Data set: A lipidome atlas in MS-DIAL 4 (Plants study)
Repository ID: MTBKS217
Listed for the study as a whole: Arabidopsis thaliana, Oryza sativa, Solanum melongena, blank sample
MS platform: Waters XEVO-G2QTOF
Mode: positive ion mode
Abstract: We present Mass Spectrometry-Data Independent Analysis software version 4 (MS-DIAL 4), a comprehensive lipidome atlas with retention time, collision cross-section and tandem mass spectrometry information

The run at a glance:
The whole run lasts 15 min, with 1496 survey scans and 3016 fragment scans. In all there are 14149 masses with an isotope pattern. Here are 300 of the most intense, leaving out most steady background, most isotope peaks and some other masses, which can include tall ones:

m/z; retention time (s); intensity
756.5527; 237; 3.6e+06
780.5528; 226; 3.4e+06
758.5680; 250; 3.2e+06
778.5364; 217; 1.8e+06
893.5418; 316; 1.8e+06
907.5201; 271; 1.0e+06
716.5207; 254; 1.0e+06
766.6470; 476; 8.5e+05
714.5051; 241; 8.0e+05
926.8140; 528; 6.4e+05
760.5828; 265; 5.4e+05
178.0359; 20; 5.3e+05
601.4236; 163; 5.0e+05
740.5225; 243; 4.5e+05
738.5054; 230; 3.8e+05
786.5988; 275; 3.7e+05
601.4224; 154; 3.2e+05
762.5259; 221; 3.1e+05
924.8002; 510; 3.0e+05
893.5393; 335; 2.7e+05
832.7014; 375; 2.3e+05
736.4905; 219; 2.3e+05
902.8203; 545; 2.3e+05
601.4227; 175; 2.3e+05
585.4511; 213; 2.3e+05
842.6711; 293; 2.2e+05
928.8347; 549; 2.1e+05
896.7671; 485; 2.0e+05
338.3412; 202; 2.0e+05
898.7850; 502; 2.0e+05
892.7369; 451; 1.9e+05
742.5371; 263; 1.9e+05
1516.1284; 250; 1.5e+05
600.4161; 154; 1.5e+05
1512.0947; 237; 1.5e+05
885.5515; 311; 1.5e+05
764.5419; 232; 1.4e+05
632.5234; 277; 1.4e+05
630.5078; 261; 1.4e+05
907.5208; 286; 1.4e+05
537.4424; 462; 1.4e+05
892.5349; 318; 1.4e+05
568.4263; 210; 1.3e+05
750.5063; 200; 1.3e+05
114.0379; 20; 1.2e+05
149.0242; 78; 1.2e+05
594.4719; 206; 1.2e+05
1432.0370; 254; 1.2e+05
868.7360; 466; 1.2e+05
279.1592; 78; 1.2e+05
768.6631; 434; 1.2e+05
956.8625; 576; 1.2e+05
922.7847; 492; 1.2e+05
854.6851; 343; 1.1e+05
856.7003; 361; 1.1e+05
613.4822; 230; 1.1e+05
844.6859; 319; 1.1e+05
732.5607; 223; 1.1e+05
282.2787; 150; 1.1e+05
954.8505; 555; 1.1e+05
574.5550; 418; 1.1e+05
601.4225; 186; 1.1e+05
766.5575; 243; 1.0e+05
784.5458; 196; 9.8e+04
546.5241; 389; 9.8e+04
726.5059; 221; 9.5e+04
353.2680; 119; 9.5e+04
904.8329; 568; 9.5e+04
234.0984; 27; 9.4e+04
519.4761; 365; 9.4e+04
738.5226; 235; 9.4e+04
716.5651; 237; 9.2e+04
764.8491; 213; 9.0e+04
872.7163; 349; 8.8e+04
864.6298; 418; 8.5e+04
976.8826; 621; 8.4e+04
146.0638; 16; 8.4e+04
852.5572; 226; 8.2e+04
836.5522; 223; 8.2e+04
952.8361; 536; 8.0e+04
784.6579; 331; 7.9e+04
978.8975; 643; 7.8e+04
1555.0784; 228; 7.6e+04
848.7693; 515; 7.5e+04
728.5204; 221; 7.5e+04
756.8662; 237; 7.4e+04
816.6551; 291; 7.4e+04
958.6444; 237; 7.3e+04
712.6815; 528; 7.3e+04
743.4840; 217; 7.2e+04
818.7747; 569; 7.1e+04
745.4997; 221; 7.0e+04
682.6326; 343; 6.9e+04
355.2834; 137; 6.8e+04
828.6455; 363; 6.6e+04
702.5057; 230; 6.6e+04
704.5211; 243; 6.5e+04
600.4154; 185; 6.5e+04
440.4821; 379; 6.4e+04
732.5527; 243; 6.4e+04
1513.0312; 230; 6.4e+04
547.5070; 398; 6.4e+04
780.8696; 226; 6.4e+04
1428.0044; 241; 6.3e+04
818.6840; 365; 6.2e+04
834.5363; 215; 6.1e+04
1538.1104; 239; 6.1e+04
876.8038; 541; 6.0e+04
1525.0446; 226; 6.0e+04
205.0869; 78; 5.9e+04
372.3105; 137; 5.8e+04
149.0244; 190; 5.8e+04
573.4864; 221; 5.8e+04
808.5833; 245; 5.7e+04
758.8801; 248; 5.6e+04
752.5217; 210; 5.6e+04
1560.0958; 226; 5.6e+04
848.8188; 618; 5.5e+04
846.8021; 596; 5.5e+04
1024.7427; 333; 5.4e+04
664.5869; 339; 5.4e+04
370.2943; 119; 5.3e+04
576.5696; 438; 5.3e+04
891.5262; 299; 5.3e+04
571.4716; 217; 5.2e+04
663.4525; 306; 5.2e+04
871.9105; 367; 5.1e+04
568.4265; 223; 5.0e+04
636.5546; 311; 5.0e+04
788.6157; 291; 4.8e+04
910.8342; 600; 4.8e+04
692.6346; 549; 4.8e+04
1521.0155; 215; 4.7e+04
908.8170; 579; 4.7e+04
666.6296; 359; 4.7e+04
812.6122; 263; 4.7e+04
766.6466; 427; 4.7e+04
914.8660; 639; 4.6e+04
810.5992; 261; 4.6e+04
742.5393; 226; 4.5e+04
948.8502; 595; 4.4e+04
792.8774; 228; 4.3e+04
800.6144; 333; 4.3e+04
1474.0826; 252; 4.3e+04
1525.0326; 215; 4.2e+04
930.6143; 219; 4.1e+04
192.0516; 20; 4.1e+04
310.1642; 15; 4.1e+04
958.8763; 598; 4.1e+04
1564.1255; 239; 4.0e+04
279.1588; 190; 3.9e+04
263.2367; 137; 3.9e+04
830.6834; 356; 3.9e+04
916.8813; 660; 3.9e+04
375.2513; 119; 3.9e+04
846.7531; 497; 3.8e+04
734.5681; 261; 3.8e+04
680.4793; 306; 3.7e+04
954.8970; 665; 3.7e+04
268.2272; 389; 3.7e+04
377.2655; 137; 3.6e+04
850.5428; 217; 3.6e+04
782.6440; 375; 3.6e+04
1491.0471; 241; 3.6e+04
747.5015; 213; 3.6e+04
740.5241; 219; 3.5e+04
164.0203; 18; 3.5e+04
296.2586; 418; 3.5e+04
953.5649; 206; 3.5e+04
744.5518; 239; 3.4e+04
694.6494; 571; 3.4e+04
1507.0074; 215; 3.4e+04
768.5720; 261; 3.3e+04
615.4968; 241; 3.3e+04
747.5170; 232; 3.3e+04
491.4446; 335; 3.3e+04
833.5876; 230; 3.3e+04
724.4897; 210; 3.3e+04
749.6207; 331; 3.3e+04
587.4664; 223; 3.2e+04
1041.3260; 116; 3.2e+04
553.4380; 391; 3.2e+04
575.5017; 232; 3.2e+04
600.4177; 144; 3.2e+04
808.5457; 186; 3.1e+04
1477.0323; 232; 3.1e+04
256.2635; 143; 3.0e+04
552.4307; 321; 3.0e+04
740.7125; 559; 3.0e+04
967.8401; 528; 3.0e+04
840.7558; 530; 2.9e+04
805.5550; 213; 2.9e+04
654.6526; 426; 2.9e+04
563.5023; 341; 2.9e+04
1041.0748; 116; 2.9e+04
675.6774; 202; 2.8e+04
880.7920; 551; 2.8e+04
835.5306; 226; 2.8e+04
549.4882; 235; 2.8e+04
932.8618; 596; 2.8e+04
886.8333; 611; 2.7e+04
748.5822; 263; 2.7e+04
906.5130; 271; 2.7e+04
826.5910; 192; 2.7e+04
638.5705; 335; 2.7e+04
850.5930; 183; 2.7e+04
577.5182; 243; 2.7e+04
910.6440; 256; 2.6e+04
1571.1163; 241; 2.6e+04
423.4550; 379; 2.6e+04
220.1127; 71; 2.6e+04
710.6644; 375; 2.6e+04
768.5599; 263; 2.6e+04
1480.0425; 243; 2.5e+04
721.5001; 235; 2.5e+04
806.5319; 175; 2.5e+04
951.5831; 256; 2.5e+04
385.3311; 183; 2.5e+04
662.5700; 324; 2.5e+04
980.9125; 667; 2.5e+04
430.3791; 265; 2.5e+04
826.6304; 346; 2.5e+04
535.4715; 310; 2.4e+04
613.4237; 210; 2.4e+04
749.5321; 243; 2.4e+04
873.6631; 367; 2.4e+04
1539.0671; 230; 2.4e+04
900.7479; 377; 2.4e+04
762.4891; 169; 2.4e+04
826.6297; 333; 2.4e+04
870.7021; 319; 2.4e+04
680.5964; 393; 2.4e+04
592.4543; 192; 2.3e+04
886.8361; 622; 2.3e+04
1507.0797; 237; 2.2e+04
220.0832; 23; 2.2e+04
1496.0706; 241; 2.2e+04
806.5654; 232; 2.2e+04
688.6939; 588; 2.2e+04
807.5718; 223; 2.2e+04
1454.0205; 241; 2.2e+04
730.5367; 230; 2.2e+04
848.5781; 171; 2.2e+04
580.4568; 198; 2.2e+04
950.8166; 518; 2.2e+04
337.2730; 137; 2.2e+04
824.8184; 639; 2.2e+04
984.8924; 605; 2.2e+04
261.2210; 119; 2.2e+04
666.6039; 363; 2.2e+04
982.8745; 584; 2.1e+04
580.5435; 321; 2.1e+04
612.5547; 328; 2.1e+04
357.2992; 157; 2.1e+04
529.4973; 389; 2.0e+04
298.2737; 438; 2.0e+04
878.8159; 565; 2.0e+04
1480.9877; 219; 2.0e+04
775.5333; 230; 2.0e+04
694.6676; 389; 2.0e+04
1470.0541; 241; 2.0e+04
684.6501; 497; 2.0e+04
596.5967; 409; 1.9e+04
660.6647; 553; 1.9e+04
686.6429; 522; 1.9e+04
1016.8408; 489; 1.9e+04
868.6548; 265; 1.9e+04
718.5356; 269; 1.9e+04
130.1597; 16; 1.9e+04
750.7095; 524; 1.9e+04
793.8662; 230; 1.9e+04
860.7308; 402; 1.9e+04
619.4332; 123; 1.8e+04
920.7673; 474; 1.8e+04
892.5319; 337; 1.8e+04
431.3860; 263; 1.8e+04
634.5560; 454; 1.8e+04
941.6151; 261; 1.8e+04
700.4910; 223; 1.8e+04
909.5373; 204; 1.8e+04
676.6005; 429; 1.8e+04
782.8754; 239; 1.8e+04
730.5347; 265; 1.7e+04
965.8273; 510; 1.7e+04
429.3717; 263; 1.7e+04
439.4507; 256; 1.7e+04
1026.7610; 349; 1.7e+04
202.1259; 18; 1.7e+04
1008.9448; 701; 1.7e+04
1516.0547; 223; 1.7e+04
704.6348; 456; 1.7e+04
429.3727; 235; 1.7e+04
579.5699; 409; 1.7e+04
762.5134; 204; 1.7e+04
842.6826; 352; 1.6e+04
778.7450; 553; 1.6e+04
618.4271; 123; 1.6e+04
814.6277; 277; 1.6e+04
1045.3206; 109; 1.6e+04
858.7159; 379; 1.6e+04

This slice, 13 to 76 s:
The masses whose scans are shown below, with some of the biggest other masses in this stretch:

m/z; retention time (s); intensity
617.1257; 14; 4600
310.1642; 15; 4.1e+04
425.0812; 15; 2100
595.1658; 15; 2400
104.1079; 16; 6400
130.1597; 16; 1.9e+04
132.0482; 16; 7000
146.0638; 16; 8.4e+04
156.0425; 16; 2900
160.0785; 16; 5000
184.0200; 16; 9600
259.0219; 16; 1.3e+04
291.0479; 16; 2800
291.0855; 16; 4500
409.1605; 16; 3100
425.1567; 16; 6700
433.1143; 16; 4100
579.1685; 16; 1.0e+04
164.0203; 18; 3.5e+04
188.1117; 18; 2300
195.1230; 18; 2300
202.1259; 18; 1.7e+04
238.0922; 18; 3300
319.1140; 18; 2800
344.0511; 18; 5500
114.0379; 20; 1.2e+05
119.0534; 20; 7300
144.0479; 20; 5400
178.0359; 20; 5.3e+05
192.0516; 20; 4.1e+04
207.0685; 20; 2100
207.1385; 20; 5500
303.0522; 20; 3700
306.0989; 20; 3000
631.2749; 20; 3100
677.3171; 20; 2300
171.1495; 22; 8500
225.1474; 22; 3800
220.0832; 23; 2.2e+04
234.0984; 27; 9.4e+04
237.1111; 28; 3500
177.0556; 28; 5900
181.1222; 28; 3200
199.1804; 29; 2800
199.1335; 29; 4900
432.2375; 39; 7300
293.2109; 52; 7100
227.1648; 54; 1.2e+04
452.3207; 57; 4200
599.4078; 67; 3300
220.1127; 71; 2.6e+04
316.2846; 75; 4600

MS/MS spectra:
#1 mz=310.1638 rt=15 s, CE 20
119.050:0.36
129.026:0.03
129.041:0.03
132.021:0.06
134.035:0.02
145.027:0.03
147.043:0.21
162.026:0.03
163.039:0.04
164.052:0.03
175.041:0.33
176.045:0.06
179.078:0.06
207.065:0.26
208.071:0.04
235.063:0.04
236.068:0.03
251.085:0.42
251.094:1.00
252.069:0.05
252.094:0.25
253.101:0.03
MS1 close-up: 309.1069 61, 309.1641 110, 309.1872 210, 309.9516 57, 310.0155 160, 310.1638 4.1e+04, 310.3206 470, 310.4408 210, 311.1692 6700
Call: Best ion formula, uncertain: C16H24NO5+. (p = 0.80).
Peak formulas, by exact mass:
- m/z 119.050 C8H7O+
- m/z 207.065 C11H11O4+
- m/z 251.094 C13H15O5+ loss of C3H9N

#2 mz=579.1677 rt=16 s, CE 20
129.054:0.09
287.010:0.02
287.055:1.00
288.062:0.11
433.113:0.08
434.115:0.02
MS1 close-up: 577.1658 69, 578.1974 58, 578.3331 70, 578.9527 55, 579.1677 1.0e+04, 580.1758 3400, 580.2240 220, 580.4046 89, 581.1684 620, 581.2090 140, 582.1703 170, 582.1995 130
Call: C27H30O14, seen as [M+H]+. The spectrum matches Kaempferitrin, CC1OC(Oc2cc(O)c3c(=O)c(OC4OC(C)C(O)C(O)C4O)c(-c4ccc(O)cc4)oc3c2)C(O)C(O)C1O (MSI level 2). Isomers are not excluded. Class: Phenylpropanoids and polyketides / Flavonoids.
Peak formulas, by exact mass:
- m/z 129.054 C6H9O3+
- m/z 287.055 C15H11O6+
- m/z 433.113 C21H21O10+

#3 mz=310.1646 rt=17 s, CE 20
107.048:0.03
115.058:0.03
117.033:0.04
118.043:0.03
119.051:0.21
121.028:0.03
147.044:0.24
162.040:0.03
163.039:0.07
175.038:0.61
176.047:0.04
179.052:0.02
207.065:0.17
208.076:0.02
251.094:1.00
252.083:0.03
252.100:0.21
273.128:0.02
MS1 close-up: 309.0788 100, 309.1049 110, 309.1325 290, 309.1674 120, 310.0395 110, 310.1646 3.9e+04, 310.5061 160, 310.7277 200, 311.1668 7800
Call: Sinapine, COc1cc(C=CC(=O)OCC[N+](C)(C)C)cc(OC)c1O; C16H24NO5, [M]+. No standard was run. (p = 0.95). Likely class: Cinnamic acids and derivatives.
Peak formulas, by exact mass:
- m/z 117.033 C8H5O+
- m/z 119.051 C8H7O+
- m/z 147.044 C9H7O2+ coumaroyl acylium
- m/z 163.039 C9H7O3+ caffeoyl acylium
- m/z 207.065 C11H11O4+
- m/z 251.094 C13H15O5+ loss of C3H9N
- m/z 252.100 C13H16O5+•
Possible structures for C16H24NO5 [M]+ (probability):
- Sinapine, COc1cc(C=CC(=O)OCC[N+](C)(C)C)cc(OC)c1O (0.95)
- none of these (0.05)

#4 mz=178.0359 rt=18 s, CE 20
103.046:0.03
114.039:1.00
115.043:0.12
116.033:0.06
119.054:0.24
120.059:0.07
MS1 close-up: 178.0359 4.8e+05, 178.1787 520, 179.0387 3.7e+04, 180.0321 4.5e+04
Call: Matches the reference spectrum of sulforaphane. Formula C6H11NOS2, ion [M+H]+, structure C[S+]([O-])CCCCN=C=S.
Peak formulas, by exact mass:
- m/z 119.054 C5H11OS+ loss of CHNS

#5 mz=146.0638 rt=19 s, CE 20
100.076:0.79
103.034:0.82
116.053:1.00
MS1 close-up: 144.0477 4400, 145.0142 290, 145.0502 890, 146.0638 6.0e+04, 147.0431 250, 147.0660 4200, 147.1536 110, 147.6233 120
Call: Best ion formula, uncertain: C6H12NOS+. (p = 0.59).
Peak formulas, by exact mass:
- m/z 100.076 C5H10NO+ loss of CH2S
- m/z 116.053 C5H10NS+ loss of CH2O

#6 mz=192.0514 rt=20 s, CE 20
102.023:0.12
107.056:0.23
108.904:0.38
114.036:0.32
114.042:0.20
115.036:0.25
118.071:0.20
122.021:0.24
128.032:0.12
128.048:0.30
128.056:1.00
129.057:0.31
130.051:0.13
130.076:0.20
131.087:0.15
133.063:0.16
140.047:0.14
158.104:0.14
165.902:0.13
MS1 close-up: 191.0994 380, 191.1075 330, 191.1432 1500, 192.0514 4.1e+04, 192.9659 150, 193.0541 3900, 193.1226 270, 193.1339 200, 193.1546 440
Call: By mass alone: 130.051 C5H8NO3+.

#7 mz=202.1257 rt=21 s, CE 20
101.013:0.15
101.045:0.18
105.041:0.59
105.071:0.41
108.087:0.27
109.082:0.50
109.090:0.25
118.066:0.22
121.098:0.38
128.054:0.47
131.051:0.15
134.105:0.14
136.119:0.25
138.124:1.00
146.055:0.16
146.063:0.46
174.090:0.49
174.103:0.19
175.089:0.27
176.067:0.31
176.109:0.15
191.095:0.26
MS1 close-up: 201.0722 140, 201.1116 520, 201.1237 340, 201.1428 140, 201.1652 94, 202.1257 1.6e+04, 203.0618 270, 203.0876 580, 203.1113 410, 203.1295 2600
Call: Precursor loses C4H8 to 146.063. By mass alone: 105.071 C8H9+.

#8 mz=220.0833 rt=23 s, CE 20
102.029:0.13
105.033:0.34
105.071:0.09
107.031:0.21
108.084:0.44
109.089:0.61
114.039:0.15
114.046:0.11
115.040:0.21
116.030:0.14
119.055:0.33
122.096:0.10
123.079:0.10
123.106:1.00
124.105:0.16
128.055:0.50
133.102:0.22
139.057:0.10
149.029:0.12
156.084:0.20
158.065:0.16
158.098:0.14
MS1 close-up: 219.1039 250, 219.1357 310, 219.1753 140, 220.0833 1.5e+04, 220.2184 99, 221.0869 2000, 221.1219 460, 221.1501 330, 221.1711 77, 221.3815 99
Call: Best ion formula, uncertain: C9H18NOS2+. A better scan would help confirm this. Much of the strong signal is not assigned to this ion.

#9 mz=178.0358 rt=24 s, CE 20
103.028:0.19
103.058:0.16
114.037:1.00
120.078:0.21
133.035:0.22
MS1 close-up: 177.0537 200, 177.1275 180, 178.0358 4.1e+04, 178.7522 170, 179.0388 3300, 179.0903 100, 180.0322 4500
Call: sulforaphane, C[S+]([O-])CCCCN=C=S; C6H11NOS2, [M+H]+. No standard was run. (p = 0.90).
Peak formulas, by exact mass:
- m/z 103.058 C5H11S+ loss of CHNOS
- m/z 114.037 C5H8NS+ loss of CH4OS
Possible structures for C6H11NOS2 [M+H]+ (probability):
- sulforaphane, C[S+]([O-])CCCCN=C=S (0.90)
- none of these (0.10)

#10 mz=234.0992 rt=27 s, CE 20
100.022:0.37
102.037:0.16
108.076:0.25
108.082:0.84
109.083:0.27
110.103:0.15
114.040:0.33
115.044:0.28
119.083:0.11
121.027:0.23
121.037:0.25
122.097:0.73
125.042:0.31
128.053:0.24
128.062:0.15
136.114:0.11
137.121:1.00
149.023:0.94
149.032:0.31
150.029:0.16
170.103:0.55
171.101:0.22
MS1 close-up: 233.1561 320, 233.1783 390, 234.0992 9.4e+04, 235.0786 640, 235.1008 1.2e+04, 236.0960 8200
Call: Best ion formula, uncertain: C10H20NOS2+. A better scan would help confirm this.

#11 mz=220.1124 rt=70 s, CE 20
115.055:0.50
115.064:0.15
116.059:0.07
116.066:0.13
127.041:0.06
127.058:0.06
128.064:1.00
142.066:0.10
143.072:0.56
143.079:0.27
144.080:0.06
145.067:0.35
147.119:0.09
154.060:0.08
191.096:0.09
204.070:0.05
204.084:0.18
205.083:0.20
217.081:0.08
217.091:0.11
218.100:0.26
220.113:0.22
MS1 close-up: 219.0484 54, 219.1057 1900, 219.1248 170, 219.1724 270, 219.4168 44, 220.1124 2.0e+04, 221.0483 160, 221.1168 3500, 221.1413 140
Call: Composition C16H14N+; not identified further. A better scan would help confirm this. Much of the strong signal is not assigned to this ion.

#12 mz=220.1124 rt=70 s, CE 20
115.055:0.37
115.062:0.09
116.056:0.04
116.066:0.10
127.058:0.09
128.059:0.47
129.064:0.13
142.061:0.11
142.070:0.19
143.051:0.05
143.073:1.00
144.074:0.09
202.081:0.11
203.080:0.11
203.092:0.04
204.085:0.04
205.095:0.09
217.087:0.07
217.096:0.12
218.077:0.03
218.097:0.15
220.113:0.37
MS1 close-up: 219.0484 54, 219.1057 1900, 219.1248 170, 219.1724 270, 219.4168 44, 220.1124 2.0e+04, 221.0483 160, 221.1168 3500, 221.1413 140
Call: Composition C16H14N+; not identified further. A better scan would help confirm this.

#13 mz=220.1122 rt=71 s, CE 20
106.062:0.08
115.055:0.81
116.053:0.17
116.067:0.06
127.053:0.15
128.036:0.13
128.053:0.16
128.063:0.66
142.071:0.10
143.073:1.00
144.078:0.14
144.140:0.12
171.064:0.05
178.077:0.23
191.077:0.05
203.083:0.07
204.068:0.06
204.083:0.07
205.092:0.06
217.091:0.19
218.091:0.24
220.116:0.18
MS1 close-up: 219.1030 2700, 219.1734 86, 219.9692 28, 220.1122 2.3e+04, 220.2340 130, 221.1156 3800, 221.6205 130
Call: [M+H]+ of C16H13N; best candidate, uncertain: N-Phenyl-2-naphthylamine, c1ccc(Nc2ccc3ccccc3c2)cc1. A better scan would help confirm this. (p = 0.52).
Peak formulas, by exact mass:
- m/z 115.055 C9H7+
- m/z 128.063 C10H8+•
- m/z 143.073 C10H9N+•
- m/z 220.116 C16H14N+ (precursor)
Possible structures for C16H13N [M+H]+ (probability):
- N-Phenyl-2-naphthylamine, c1ccc(Nc2ccc3ccccc3c2)cc1 (0.52)
- N-Phenyl-1-naphthylamine, c1ccc(Nc2cccc3ccccc23)cc1 (0.35)
- none of these (0.13)

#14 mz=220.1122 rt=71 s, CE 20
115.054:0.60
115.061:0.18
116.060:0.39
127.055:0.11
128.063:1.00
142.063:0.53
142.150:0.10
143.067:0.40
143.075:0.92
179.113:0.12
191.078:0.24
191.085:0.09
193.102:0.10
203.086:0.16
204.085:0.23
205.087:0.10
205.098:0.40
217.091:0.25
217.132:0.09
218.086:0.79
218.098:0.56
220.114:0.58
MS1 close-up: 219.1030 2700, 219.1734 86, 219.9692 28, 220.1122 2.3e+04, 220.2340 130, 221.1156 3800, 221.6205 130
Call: Composition C16H14N+; not identified further. Much of the strong signal is not assigned to this ion.

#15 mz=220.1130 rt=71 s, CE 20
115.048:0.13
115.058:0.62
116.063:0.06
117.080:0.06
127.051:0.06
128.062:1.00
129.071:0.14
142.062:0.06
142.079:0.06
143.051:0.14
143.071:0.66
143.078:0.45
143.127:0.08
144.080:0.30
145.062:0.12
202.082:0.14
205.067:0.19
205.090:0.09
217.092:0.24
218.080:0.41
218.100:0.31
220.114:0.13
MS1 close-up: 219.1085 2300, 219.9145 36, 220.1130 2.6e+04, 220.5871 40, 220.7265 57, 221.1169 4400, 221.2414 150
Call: Best ion formula, uncertain: C16H14N+. Much of the strong signal is not assigned to this ion.

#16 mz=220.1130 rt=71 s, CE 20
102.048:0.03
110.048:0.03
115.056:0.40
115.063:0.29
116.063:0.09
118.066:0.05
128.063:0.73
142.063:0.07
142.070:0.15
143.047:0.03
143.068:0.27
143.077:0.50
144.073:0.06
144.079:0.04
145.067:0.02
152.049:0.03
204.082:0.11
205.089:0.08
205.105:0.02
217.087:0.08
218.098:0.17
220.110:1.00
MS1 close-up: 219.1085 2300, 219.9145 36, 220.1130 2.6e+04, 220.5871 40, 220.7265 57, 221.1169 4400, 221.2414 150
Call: By mass alone: 115.056 C9H7+.

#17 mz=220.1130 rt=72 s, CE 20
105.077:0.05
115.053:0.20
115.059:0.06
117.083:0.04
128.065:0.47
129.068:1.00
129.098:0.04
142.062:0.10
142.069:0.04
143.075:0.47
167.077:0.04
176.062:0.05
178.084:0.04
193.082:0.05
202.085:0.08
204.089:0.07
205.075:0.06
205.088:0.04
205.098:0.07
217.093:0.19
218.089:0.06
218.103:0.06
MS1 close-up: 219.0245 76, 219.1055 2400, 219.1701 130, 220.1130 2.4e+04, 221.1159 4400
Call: Composition C16H14N+; not identified further. A better scan would help confirm this. Much of the strong signal is not assigned to this ion.

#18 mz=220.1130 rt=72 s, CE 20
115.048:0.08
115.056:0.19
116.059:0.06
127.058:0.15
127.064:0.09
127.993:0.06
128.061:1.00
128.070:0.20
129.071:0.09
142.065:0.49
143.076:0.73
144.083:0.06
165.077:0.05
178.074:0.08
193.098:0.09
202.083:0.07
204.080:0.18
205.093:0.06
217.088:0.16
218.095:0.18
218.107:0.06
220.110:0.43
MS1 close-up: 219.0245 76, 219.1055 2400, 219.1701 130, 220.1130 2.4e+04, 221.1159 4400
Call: Composition C16H14N+; not identified further. A better scan would help confirm this.

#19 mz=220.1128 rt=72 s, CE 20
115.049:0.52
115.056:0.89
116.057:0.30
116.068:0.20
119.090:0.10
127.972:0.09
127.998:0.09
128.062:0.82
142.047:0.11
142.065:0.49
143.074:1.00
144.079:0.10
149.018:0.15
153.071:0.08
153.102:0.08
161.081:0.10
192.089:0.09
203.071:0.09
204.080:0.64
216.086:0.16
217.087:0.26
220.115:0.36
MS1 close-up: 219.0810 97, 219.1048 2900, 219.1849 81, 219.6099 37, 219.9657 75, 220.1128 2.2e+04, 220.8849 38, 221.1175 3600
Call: C16H14N+; most likely C16H13N as [M+H]+. No structure assigned. (p = 0.95). Likely class: Naphthalenes.
Peak formulas, by exact mass:
- m/z 115.056 C9H7+
- m/z 128.062 C10H8+•
- m/z 142.065 C10H8N+ loss of C6H6
- m/z 143.074 C10H9N+•
- m/z 153.071 C12H9+ loss of C4H5N
- m/z 220.115 C16H14N+ (precursor)
Possible structures for C16H13N [M+H]+ (probability):
- N-Phenyl-1-naphthylamine, c1ccc(Nc2cccc3ccccc23)cc1 (0.49)
- N-Phenyl-2-naphthylamine, c1ccc(Nc2ccc3ccccc3c2)cc1 (0.34)
- none of these (0.17)

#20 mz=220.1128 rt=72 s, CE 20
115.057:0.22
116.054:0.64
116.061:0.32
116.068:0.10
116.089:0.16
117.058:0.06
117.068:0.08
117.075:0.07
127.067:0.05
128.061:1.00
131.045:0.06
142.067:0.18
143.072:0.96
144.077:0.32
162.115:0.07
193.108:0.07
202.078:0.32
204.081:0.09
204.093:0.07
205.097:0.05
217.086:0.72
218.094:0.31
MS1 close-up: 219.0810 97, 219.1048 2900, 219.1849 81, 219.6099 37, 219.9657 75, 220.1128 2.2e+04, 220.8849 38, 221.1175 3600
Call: Precursor loses C6H6 to 142.067. By mass alone: 142.067 C10H8N+.

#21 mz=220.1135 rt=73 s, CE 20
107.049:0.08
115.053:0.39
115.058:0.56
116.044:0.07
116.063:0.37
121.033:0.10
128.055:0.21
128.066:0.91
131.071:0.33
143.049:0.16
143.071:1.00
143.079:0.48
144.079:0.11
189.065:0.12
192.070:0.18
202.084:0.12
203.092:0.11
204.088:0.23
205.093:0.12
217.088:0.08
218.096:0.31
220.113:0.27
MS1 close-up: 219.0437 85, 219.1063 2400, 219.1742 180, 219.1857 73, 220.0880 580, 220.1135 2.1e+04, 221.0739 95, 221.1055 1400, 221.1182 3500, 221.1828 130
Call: Composition C16H14N+; not identified further. A better scan would help confirm this. Much of the strong signal is not assigned to this ion.

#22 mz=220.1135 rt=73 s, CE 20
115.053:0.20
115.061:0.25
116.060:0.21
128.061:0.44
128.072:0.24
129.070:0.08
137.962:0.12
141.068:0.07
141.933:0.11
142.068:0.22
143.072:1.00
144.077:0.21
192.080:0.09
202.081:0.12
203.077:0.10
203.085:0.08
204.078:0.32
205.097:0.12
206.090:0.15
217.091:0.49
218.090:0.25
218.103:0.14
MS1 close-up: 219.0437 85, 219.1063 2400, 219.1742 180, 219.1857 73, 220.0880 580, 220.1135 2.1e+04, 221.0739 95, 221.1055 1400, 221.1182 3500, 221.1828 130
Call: Precursor loses C6H6 to 142.068. By mass alone: 129.070 C10H9+.

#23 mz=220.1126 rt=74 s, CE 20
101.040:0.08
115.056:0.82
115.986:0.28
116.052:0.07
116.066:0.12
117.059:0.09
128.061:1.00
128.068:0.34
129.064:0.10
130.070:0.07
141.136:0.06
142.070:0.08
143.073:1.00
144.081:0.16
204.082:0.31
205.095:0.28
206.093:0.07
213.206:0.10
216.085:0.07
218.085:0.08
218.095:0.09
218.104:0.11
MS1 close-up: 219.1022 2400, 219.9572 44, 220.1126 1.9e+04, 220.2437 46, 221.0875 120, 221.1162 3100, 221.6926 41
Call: C16H14N+; most likely C16H13N as [M+H]+. No structure assigned. A better scan would help confirm this. (p = 0.92).
Peak formulas, by exact mass:
- m/z 101.040 C8H5+
- m/z 128.061 C10H8+•
- m/z 143.073 C10H9N+•
- m/z 144.081 C10H10N+ loss of C6H4
- m/z 204.082 C15H10N+ loss of CH4
Possible structures for C16H13N [M+H]+ (probability):
- N-phenyl-2H-naphthalen-1-imine, C1=Cc2ccccc2C(=Nc2ccccc2)C1 (0.36)
- N-Phenyl-2-naphthylamine, c1ccc(Nc2ccc3ccccc3c2)cc1 (0.20)
- none of these (0.44)

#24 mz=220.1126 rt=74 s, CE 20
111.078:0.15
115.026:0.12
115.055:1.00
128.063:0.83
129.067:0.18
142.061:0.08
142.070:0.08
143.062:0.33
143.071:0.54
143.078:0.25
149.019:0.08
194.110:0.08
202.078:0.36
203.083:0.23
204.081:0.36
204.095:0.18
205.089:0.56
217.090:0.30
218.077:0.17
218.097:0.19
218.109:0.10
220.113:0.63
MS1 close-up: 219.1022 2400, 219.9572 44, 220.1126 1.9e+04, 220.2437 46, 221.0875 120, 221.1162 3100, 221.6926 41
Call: [M+H]+ of C16H13N; best candidate, uncertain: N-Phenyl-1-naphthylamine, c1ccc(Nc2cccc3ccccc23)cc1. (p = 0.54). Likely class: Naphthalenes. A better scan would help confirm this.
Peak formulas, by exact mass:
- m/z 115.055 C9H7+
- m/z 128.063 C10H8+•
- m/z 202.078 C16H10+•
- m/z 204.081 C15H10N+ loss of CH4
- m/z 204.095 C16H12+•
- m/z 205.089 C15H11N+•
Possible structures for C16H13N [M+H]+ (probability):
- N-Phenyl-1-naphthylamine, c1ccc(Nc2cccc3ccccc23)cc1 (0.54)
- N-Phenyl-2-naphthylamine, c1ccc(Nc2ccc3ccccc3c2)cc1 (0.25)
- C1=CC(=CNc2ccc3ccccc3c2)C=C1 (0.04)
- none of these (0.17)

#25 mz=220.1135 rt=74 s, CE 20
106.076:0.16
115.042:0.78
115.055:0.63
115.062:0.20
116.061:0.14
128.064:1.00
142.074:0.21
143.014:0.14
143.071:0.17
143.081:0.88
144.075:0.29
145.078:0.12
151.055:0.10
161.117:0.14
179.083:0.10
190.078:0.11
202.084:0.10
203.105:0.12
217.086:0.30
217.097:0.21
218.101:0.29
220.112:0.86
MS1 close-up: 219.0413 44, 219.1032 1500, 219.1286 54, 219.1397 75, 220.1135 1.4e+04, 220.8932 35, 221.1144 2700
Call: Composition C16H14N+; not identified further. A better scan would help confirm this. Much of the strong signal is not assigned to this ion.

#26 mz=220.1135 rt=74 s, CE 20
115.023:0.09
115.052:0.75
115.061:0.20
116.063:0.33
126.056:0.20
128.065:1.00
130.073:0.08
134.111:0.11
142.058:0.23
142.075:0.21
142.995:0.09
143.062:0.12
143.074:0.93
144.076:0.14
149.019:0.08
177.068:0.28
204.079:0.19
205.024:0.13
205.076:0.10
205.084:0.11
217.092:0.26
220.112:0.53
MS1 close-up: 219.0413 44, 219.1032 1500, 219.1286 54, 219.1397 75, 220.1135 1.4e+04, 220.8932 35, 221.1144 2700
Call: Composition C16H14N+; not identified further. A better scan would help confirm this. Much of the strong signal is not assigned to this ion.

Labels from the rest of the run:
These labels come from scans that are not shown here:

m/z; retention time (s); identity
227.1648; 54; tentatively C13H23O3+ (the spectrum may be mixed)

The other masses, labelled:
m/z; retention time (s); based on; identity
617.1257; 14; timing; probably [M+K]+ of the molecule that gives 579.1685 (putatively Kaempferitrin or an isomer)
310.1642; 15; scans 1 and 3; Sinapine, C16H24NO5 [M]+
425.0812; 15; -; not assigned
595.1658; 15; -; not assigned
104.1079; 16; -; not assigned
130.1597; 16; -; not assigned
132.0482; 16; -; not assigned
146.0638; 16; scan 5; tentatively C6H12NOS+
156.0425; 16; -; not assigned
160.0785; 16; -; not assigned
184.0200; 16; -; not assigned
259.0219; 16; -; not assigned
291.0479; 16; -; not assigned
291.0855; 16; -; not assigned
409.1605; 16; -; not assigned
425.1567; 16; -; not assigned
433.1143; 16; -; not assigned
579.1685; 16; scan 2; putatively Kaempferitrin or an isomer, C27H30O14 [M+H]+
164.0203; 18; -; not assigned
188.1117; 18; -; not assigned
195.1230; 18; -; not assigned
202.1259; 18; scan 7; not assigned
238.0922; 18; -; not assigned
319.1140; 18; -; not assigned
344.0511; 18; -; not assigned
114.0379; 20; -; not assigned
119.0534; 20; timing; probably an in-source fragment of the molecule that gives 178.0359 (putatively sulforaphane)
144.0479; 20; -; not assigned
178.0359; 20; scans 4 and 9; putatively sulforaphane, C6H11NOS2 [M+H]+
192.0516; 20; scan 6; not assigned
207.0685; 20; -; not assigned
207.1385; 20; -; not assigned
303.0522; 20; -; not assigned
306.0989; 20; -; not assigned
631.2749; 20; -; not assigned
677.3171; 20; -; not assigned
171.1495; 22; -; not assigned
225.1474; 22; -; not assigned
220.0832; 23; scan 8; tentatively C9H18NOS2+ (the spectrum may be mixed)
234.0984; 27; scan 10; tentatively C10H20NOS2+
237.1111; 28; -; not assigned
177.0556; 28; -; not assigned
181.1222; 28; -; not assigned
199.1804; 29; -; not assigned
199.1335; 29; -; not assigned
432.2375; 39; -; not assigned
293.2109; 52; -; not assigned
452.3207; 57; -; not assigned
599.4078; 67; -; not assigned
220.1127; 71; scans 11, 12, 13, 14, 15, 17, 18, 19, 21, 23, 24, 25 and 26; tentatively N-Phenyl-2-naphthylamine, C16H13N [M+H]+, usually a lab contaminant
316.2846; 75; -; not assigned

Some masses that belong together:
- At 16 s, 2 masses probably come from one molecule, putatively Kaempferitrin or an isomer (C27H30O14): 579.1685 [M+H]+ and 617.1257 [M+K]+.
- At 20 s, 2 masses probably come from one molecule, putatively sulforaphane (C6H11NOS2): 178.0359 [M+H]+ and 119.0534 fragment.